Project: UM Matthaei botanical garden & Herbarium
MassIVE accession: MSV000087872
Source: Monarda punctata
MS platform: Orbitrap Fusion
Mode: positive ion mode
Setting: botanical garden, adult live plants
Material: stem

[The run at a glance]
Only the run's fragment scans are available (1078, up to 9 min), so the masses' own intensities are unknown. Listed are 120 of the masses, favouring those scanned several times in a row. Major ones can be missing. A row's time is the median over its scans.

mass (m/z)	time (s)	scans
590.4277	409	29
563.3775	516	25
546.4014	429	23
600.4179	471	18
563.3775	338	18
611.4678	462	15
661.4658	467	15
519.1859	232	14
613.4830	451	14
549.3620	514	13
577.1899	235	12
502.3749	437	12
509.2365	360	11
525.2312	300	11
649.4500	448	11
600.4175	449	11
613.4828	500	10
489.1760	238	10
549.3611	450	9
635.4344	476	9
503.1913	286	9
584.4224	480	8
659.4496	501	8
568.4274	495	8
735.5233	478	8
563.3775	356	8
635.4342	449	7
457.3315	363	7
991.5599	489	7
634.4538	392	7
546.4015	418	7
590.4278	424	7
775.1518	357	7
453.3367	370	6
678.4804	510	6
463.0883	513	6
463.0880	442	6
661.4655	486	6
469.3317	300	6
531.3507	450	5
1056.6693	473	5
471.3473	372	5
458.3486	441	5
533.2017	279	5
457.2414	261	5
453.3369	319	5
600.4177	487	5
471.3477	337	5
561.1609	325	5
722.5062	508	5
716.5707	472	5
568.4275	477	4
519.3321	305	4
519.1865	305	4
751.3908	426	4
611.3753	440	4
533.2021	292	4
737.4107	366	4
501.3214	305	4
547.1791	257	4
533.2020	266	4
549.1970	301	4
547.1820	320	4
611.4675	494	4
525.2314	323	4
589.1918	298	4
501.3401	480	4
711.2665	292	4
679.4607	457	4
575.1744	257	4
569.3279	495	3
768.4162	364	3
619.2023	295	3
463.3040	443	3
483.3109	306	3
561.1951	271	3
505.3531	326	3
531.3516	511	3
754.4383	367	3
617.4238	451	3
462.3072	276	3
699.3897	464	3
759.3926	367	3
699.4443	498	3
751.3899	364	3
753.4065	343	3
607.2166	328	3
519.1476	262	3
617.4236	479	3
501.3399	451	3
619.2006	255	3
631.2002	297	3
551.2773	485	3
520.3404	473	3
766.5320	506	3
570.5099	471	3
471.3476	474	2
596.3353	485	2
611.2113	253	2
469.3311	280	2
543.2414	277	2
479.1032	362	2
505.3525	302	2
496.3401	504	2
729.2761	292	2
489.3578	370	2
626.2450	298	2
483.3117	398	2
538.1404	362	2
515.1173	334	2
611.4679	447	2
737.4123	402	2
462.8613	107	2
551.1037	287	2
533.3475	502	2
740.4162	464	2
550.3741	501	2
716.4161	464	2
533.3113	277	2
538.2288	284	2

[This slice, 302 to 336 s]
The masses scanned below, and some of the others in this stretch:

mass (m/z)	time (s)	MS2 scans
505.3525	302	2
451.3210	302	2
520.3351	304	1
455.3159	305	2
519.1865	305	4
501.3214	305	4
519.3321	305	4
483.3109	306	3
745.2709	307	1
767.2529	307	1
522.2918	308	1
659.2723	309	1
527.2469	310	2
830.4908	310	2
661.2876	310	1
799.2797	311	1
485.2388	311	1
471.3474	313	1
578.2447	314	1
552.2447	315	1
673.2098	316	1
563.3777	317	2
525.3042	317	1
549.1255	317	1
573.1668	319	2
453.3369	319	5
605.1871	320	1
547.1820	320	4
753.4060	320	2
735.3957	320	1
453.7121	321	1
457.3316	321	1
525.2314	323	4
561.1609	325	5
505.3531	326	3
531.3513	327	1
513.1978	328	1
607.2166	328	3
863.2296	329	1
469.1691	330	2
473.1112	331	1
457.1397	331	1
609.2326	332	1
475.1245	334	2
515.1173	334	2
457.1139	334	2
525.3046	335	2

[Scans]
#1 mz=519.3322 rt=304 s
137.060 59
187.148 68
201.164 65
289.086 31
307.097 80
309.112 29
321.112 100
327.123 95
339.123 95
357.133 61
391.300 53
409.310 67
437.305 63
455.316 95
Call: Ion formula C30H47O7+; adduct and structure open. (p = 1.00).
Assigned peaks: 137.060: C8H9O2+; 187.148: C14H19+; 201.164: C15H21+; 391.300: C28H39O+; 409.310: C28H41O2+; 437.305: C29H41O3+; 455.316: C29H43O4+ (loss of CH2O2 + H2O)

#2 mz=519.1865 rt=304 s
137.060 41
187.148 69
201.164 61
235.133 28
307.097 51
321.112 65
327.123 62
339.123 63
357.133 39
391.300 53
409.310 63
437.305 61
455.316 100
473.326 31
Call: Ion formula C26H31O11+; adduct and structure open. (p = 0.96).
Assigned peaks: 137.060: C8H9O2+; 187.148: C14H19+; 201.164: C15H21+; 235.133: C14H19O3+; 307.097: C19H15O4+; 321.112: C20H17O4+; 327.123: C19H19O5+; 339.123: C20H19O5+; 357.133: C20H21O6+

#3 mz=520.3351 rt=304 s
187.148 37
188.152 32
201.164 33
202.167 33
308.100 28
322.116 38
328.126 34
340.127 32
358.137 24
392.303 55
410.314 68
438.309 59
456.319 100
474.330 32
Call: Ion formula C30H47O7+; adduct and structure open. What was isolated is the M+1 isotope of that ion.

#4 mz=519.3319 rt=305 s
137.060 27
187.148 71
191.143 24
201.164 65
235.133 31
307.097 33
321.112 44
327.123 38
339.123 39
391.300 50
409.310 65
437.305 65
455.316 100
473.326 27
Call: Likely CC1(C)CCC2(C(=O)O)CCC3(C)C(=CCC4C5(C)CC(O)C(O)C(C)(C(=O)O)C5CCC43C)C2C1O or a close isomer (C30H46O7, [M+H]+). (p = 0.77). Likely class: Prenol lipids.
Assigned peaks: 137.060: C8H9O2+; 187.148: C14H19+; 191.143: C13H19O+; 201.164: C15H21+; 235.133: C14H19O3+; 391.300: C28H39O+; 409.310: C28H41O2+; 437.305: C29H41O3+; 455.316: C29H43O4+ (loss of CH2O2 + H2O); 473.326: C29H45O5+ (loss of CH2O2)

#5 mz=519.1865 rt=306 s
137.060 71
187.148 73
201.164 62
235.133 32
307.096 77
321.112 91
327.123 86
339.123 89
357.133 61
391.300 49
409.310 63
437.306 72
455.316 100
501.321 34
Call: Ion formula C26H31O11+; adduct and structure open. (p = 0.96).
Assigned peaks: 137.060: C8H9O2+; 187.148: C14H19+; 201.164: C15H21+; 235.133: C14H19O3+; 307.096: C19H15O4+; 321.112: C20H17O4+; 327.123: C19H19O5+; 339.123: C20H19O5+; 357.133: C20H21O6+

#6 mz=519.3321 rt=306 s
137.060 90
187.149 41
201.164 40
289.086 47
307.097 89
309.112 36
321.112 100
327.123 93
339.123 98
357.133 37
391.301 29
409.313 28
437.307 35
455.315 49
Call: Ion formula C30H47O7+; adduct and structure open. (p = 1.00).
Assigned peaks: 137.060: C8H9O2+; 187.149: C14H19+; 201.164: C15H21+; 437.307: C29H41O3+; 455.315: C29H43O4+ (loss of CH2O2 + H2O)

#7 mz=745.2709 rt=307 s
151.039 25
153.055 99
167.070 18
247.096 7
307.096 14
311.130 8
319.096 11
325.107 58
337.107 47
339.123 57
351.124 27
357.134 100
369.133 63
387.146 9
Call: Tentative composition C37H45O16+. (p = 0.78). Likely class: 2-arylbenzofuran flavonoids.
Assigned peaks: 151.039: C8H7O3+; 153.055: C8H9O3+; 167.070: C9H11O3+; 247.096: C14H15O4+; 319.096: C20H15O4+; 325.107: C19H17O5+; 337.107: C20H17O5+; 339.123: C20H19O5+; 351.124: C21H19O5+; 357.134: C20H21O6+; 369.133: C21H21O6+

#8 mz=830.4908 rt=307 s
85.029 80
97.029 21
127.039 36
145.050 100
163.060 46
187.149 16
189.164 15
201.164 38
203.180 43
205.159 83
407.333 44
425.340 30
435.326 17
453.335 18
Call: Tentatively CC1(C)CCC2(C(=O)OC3OC(CO)C(O)C(O)C3OC3OC(CO)C(O)C(O)C3O)CCC3(C)C(=CCC4C5(C)CC(O)C(O)C(C)(C)C5CCC43C)C2C1O or a related isomer (C42H68O15, [M+NH4]+). (p = 0.52). Likely class: Prenol lipids.
Assigned peaks: 85.029: C4H5O2+; 97.029: C5H5O2+; 127.039: C6H7O3+; 145.050: C6H9O4+; 163.060: C6H11O5+; 187.149: C14H19+; 189.164: C14H21+; 201.164: C15H21+; 203.180: C15H23+; 205.159: C14H21O+; 407.333: C29H43O+; 435.326: C30H43O2+
Structure candidates for C42H68O15 [M+NH4]+, most likely first: CC1(C)CCC2(C(=O)OC3OC(CO)C(O)C(O)C3OC3OC(CO)C(O)C(O)C3O)CCC3(C)C(=CCC4C5(C)CC(O)C(O)C(C)(C)C5CCC43C)C2C1O (33%); CC1(C)CCC2(C(=O)OC3OC(COC4OC(CO)C(O)C(O)C4O)C(O)C(O)C3O)CCC3(C)C(=CCC4C5(C)CC(O)C(O)C(C)(C)C5CCC43C)C2C1O (3%); not listed (64%)

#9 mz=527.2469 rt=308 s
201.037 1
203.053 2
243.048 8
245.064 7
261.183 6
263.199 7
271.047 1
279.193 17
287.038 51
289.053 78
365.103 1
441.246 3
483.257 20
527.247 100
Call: Likely formula C24H40O11 ([M+Na]+, ion C24H40NaO11+). (p = 0.89).
Assigned peaks: 243.048: C8H12NaO7+; 245.064: C8H14NaO7+; 261.183: C15H26NaO2+; 263.199: C15H28NaO2+; 279.193: C15H28NaO3+; 287.038: C9H12NaO9+; 289.053: C9H14NaO9+; 441.246: C21H38NaO8+ (loss of C3H2O3); 483.257: C23H40NaO9+ (loss of CO2); 527.247: C24H40NaO11+ precursor

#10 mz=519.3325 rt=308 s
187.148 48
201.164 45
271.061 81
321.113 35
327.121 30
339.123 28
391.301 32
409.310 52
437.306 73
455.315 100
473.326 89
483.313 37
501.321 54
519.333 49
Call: Likely formula C30H46O7 ([M+H]+, ion C30H47O7+). (p = 0.92).
Assigned peaks: 187.148: C14H19+; 201.164: C15H21+; 271.061: C15H11O5+; 391.301: C28H39O+; 409.310: C28H41O2+; 437.306: C29H41O3+; 455.315: C29H43O4+ (loss of CH2O2 + H2O); 473.326: C29H45O5+ (loss of CH2O2); 483.313: C30H43O5+ (loss of 2 H2O); 501.321: C30H45O6+ (loss of H2O); 519.333: C30H47O7+ precursor
Structure candidates for C30H46O7 [M+H]+, most likely first: Presenegenin, CC1(C)CCC2(C(=O)O)CCC3(CO)C(=CCC4C5(C)CC(O)C(O)C(C)(C(=O)O)C5CCC43C)C2C1 (19%); CC1(C)CCC2(C(=O)O)CCC3(C)C(=CCC4C5(C)CC(O)C(O)C(C)(C(=O)O)C5CCC43C)C2C1O (18%); Corosin, CC1CCC2(C(=O)O)CCC3(C)C(=CCC4C5(C)CC(O)C(O)C(C)(C(=O)O)C5CCC43C)C2C1(C)O (4%); CC1(C)CCC2(C(=O)O)CCC3(C)C(=CCC4C3(C)CCC3C(C)(C(=O)O)CC(O)C(O)(O)C34C)C2C1 (4%); jaligonic acid, CC1(C(=O)O)CCC2(C(=O)O)CCC3(C)C(=CCC4C5(C)CC(O)C(O)C(C)(CO)C5CCC43C)C2C1 (3%); not listed (52%)

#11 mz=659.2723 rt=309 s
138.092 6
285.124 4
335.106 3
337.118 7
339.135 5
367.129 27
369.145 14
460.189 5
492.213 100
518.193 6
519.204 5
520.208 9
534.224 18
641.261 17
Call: Tentative composition C35H39N4O9+. (p = 0.51).
Assigned peaks: 138.092: C8H12NO+; 285.124: C16H17N2O3+; 337.118: C19H17N2O4+; 339.135: C19H19N2O4+; 367.129: C20H19N2O5+; 369.145: C20H21N2O5+; 492.213: C27H30N3O6+; 518.193: C28H28N3O7+; 520.208: C28H30N3O7+; 534.224: C29H32N3O7+; 641.261: C35H37N4O8+ (loss of H2O)

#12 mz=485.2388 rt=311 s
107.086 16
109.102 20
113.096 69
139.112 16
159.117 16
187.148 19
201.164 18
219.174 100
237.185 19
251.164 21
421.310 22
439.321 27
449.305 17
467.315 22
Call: Tentative composition C24H37O10+. (p = 0.77).
Assigned peaks: 107.086: C8H11+; 109.102: C8H13+; 113.096: C7H13O+; 139.112: C9H15O+; 159.117: C12H15+; 187.148: C14H19+; 201.164: C15H21+; 219.174: C15H23O+; 237.185: C15H25O2+; 251.164: C15H23O3+

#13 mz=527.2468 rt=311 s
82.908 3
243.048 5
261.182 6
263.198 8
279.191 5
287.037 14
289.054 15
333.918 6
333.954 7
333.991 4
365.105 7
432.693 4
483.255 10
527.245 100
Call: Likely formula C24H40O11 ([M+Na]+, ion C24H40NaO11+). (p = 0.82).
Assigned peaks: 243.048: C8H12NaO7+; 261.182: C15H26NaO2+; 263.198: C15H28NaO2+; 287.037: C9H12NaO9+; 289.054: C9H14NaO9+; 365.105: C12H22NaO11+; 527.245: C24H40NaO11+ precursor

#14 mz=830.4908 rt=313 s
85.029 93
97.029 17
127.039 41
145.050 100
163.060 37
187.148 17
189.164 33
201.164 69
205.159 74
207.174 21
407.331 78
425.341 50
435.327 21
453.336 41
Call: Tentatively CC1(C)CCC2(C(=O)OC3OC(CO)C(O)C(O)C3OC3OC(CO)C(O)C(O)C3O)CCC3(C)C(=CCC4C5(C)CC(O)C(O)C(C)(C)C5CCC43C)C2C1O or a related isomer (C42H68O15, [M+NH4]+). (p = 0.52). Likely class: Prenol lipids.
Assigned peaks: 85.029: C4H5O2+; 97.029: C5H5O2+; 127.039: C6H7O3+; 145.050: C6H9O4+; 163.060: C6H11O5+; 187.148: C14H19+; 189.164: C14H21+; 201.164: C15H21+; 205.159: C14H21O+; 207.174: C14H23O+; 407.331: C29H43O+; 425.341: C29H45O2+; 435.327: C30H43O2+; 453.336: C30H45O3+
Structure candidates for C42H68O15 [M+NH4]+, most likely first: CC1(C)CCC2(C(=O)OC3OC(CO)C(O)C(O)C3OC3OC(CO)C(O)C(O)C3O)CCC3(C)C(=CCC4C5(C)CC(O)C(O)C(C)(C)C5CCC43C)C2C1O (33%); CC1(C)CCC2(C(=O)OC3OC(COC4OC(CO)C(O)C(O)C4O)C(O)C(O)C3O)CCC3(C)C(=CCC4C5(C)CC(O)C(O)C(C)(C)C5CCC43C)C2C1O (3%); not listed (64%)

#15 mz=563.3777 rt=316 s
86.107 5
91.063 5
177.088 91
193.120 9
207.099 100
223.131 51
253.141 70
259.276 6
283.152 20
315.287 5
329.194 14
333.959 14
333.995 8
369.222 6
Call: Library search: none. Tentative formulas, best first: C27H56NaO10+, score 0.61. Top candidate: [M+Na]+ of C27H56O10.

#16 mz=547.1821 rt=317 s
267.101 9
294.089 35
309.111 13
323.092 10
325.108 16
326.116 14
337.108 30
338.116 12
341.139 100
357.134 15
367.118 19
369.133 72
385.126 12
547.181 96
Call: Tentative composition C27H31O12+. (p = 0.78).
Assigned peaks: 267.101: C17H15O3+; 294.089: C18H14O4+•; 323.092: C19H15O5+; 325.108: C19H17O5+; 326.116: C19H18O5+•; 337.108: C20H17O5+; 338.116: C20H18O5+•; 341.139: C20H21O5+; 357.134: C20H21O6+; 367.118: C21H19O6+; 369.133: C21H21O6+; 547.181: C27H31O12+ precursor

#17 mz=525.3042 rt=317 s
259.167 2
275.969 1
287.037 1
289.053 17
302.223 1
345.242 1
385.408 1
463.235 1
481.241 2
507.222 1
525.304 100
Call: Likely formula C26H46O9 ([M+Na]+, ion C26H46NaO9+). (p = 0.76).
Assigned peaks: 259.167: C15H24NaO2+; 287.037: C9H12NaO9+; 289.053: C9H14NaO9+; 481.241: C23H38NaO9+ (loss of C3H8); 525.304: C26H46NaO9+ precursor

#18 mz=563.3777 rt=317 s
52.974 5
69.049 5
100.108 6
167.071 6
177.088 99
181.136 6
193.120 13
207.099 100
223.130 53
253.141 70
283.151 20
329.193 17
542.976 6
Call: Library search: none. Tentative formulas, best first: C27H56NaO10+, score 0.55. Top candidate: [M+Na]+ of C27H56O10. Assuming C27H56NaO10+: fragment formulas: 329.193 C15H30NaO6+, 167.071 C9H11O3+.

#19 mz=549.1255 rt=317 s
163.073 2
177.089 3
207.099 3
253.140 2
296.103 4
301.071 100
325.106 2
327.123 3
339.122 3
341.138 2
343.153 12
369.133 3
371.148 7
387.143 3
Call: Tentative composition C25H25O14+. (p = 0.61).
Assigned peaks: 301.071: C16H13O6+; 371.148: C21H23O6+
Structure candidates, most likely first: Peonidin 3-(6''-malonyl-glucoside), COc1cc(-c2[o+]c3cc(O)cc(O)c3cc2OC2OC(COC(=O)CC(=O)O)C(O)C(O)C2O)ccc1O as [M]+ (5%); Chrysoeriol 7-O-(6''-malonyl-glucoside), COc1cc(-c2cc(=O)c3c(O)cc(OC4OC(COC(=O)CC(=O)O)C(O)C(O)C4O)cc3o2)ccc1O as [M+H]+ (5%); COc1c(OC2OC(COC(=O)CC(=O)O)C(O)C(O)C2O)cc2oc(-c3ccc(O)cc3)cc(=O)c2c1O as [M+H]+ (3%); COc1c(OC2OC(COC(=O)CC(=O)O)C(O)C(O)C2O)cc2occ(-c3ccc(O)cc3)c(=O)c2c1O as [M+H]+ (3%); not listed (84%)

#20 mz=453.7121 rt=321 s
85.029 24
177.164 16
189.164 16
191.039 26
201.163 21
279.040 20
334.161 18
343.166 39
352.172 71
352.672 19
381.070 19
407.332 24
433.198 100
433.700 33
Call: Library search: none. Formula: undetermined.

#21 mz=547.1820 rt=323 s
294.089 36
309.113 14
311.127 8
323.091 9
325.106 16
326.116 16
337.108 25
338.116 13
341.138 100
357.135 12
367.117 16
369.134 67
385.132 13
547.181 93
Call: Tentative composition C27H31O12+. (p = 0.78).
Assigned peaks: 294.089: C18H14O4+•; 309.113: C19H17O4+; 311.127: C19H19O4+; 323.091: C19H15O5+; 326.116: C19H18O5+•; 337.108: C20H17O5+; 338.116: C20H18O5+•; 341.138: C20H21O5+; 357.135: C20H21O6+; 367.117: C21H19O6+; 369.134: C21H21O6+; 547.181: C27H31O12+ precursor

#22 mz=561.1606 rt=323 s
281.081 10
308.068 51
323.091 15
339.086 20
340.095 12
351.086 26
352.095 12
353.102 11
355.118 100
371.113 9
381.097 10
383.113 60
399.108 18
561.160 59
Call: Tentative composition C27H29O13+. (p = 0.83).
Assigned peaks: 281.081: C17H13O4+; 308.068: C18H12O5+•; 323.091: C19H15O5+; 339.086: C19H15O6+; 340.095: C19H16O6+•; 351.086: C20H15O6+; 352.095: C20H16O6+•; 353.102: C20H17O6+; 355.118: C20H19O6+; 371.113: C20H19O7+; 381.097: C21H17O7+; 383.113: C21H19O7+; 399.108: C21H19O8+; 561.160: C27H29O13+ precursor

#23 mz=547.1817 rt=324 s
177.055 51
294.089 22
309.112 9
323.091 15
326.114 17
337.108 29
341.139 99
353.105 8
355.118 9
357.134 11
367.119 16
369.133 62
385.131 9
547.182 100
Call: Tentative composition C27H31O12+. (p = 0.78).
Assigned peaks: 177.055: C10H9O3+; 294.089: C18H14O4+•; 309.112: C19H17O4+; 323.091: C19H15O5+; 337.108: C20H17O5+; 341.139: C20H21O5+; 355.118: C20H19O6+; 357.134: C20H21O6+; 367.119: C21H19O6+; 369.133: C21H21O6+; 547.182: C27H31O12+ precursor

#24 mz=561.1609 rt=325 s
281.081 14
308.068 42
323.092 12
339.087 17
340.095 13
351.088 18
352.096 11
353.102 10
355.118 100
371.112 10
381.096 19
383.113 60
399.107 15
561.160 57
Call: Tentative composition C27H29O13+. (p = 0.83).
Assigned peaks: 281.081: C17H13O4+; 308.068: C18H12O5+•; 323.092: C19H15O5+; 339.087: C19H15O6+; 340.095: C19H16O6+•; 351.088: C20H15O6+; 353.102: C20H17O6+; 355.118: C20H19O6+; 383.113: C21H19O7+; 399.107: C21H19O8+; 561.160: C27H29O13+ precursor

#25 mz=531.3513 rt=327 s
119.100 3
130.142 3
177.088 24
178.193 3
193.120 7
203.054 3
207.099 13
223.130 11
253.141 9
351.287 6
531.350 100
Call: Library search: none. Tentative formulas, best first: C26H52NaO9+, score 0.35. Precursor loses C6H12O6 to 351.287.

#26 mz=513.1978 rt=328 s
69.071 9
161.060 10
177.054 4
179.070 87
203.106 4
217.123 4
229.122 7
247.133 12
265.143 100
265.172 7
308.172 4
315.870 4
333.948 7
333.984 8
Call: Tentative composition C24H33O12+. (p = 0.75).
Assigned peaks: 69.071: C5H9+; 161.060: C10H9O2+; 179.070: C10H11O3+; 217.123: C14H17O2+; 229.122: C15H17O2+; 247.133: C15H19O3+; 265.143: C15H21O4+

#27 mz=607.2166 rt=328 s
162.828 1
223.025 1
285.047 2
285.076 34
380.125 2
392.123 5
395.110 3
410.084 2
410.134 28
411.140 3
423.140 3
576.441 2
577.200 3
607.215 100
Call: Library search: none. Tentative formulas, best first: C32H32N4NaO7+, score 0.08.

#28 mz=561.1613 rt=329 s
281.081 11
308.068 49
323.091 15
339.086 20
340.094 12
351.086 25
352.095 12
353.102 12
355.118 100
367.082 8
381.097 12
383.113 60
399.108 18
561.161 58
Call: Tentative composition C27H29O13+. (p = 0.83).
Assigned peaks: 281.081: C17H13O4+; 308.068: C18H12O5+•; 323.091: C19H15O5+; 339.086: C19H15O6+; 340.094: C19H16O6+•; 351.086: C20H15O6+; 352.095: C20H16O6+•; 353.102: C20H17O6+; 355.118: C20H19O6+; 367.082: C20H15O7+; 381.097: C21H17O7+; 383.113: C21H19O7+; 399.108: C21H19O8+; 561.161: C27H29O13+ precursor

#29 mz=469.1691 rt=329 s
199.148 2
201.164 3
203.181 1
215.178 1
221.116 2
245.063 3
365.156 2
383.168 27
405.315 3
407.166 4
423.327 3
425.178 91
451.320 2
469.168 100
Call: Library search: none. Formula: undetermined. Precursor loses CO2 to 425.178, C3H2O3 to 383.168.

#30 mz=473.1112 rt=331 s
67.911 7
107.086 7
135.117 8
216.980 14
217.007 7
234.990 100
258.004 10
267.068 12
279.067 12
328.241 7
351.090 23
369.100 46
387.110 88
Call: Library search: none. Formula: undetermined. Precursor loses C3H2O3 to 387.110. Low-mass fragments fit 135.117 C10H15+.

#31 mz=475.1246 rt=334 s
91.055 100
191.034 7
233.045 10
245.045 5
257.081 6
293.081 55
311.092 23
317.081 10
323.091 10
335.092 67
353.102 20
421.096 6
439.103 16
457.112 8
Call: Tentative composition C23H23O11+. (p = 0.83).
Assigned peaks: 91.055: C7H7+; 191.034: C10H7O4+; 233.045: C12H9O5+; 245.045: C13H9O5+; 257.081: C15H13O4+; 293.081: C18H13O4+; 311.092: C18H15O5+; 317.081: C20H13O4+; 323.091: C19H15O5+; 335.092: C20H15O5+; 353.102: C20H17O6+; 439.103: C23H19O9+ (loss of 2 H2O); 457.112: C23H21O10+ (loss of H2O)

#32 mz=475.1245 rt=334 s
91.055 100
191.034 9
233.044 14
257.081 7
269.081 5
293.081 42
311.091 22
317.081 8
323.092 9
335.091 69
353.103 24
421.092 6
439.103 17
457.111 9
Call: Tentative composition C23H23O11+. (p = 0.83).
Assigned peaks: 91.055: C7H7+; 191.034: C10H7O4+; 233.044: C12H9O5+; 257.081: C15H13O4+; 269.081: C16H13O4+; 293.081: C18H13O4+; 311.091: C18H15O5+; 317.081: C20H13O4+; 323.092: C19H15O5+; 335.091: C20H15O5+; 353.103: C20H17O6+; 421.092: C23H17O8+ (loss of 3 H2O); 439.103: C23H19O9+ (loss of 2 H2O)

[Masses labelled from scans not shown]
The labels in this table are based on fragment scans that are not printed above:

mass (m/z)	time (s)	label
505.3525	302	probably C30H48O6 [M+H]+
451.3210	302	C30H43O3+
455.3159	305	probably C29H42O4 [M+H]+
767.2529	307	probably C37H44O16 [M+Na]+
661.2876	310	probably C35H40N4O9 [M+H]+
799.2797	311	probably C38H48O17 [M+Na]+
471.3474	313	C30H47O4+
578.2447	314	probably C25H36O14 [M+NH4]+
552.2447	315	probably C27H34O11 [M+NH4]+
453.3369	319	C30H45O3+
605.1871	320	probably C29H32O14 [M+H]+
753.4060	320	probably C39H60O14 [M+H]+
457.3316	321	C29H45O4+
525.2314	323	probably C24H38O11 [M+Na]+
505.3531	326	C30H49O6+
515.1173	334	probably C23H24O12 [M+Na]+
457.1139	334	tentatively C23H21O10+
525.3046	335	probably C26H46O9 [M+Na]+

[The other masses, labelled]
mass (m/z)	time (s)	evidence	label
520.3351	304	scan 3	perhaps an isotope peak of C30H47O7+
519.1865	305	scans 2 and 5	C26H31O11+
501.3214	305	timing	probably [M+H-H2O]+ of the molecule that gives 519.3321 (C30H46O7)
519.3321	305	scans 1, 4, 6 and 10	likely CC1(C)CCC2(C(=O)O)CCC3(C)C(=CCC4C5(C)CC(O)C(O)C(C)(C(=O)O)C5CCC43C)C2C1O or an isomer, C30H46O7 [M+H]+
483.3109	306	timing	probably [M+H-2H2O]+ of the molecule that gives 519.3321 (C30H46O7)
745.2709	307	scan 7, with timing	probably [M+H]+ of the molecule that gives 767.2529 (C37H44O16)
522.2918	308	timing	probably [M+NH4]+ of the molecule that gives 527.2469 (C24H40O11)
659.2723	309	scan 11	tentatively C35H39N4O9+
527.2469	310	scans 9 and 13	probably C24H40O11 [M+Na]+
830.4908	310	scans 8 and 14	tentatively CC1(C)CCC2(C(=O)OC3OC(CO)C(O)C(O)C3OC3OC(CO)C(O)C(O)C3O)CCC3(C)C(=CCC4C5(C)CC(O)C(O)C(C)(C)C5CCC43C)C2C1O or an isomer, C42H68O15 [M+NH4]+
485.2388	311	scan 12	tentatively C24H37O10+
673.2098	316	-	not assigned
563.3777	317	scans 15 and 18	not assigned
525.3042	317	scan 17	probably C26H46O9 [M+Na]+
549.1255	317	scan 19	tentatively C25H25O14+
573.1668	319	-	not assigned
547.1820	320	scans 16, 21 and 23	tentatively C27H31O12+
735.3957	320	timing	probably [M+H-H2O]+ of the molecule that gives 753.4060 (C39H60O14)
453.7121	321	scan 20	not assigned
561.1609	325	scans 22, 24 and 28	tentatively C27H29O13+
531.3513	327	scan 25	not assigned
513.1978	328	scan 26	tentatively C24H33O12+
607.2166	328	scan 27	not assigned
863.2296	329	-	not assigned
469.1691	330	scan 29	not assigned
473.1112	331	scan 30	not assigned
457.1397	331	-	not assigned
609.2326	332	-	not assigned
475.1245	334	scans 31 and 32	tentatively C23H23O11+

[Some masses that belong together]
- At 305 s, 3 masses probably come from one molecule, likely CC1(C)CCC2(C(=O)O)CCC3(C)C(=CCC4C5(C)CC(O)C(O)C(C)(C(=O)O)C5CCC43C)C2C1O or an isomer (C30H46O7): 519.3321 [M+H]+, 501.3214 [M+H-H2O]+ and 483.3109 [M+H-2H2O]+.
- At 307 s, 2 masses probably come from one molecule, C37H44O16: 767.2529 [M+Na]+ and 745.2709 [M+H]+.
- At 310 s, 2 masses probably come from one molecule, C24H40O11: 527.2469 [M+Na]+ and 522.2918 [M+NH4]+.
- At 320 s, 2 masses probably come from one molecule, C39H60O14: 753.4060 [M+H]+ and 735.3957 [M+H-H2O]+.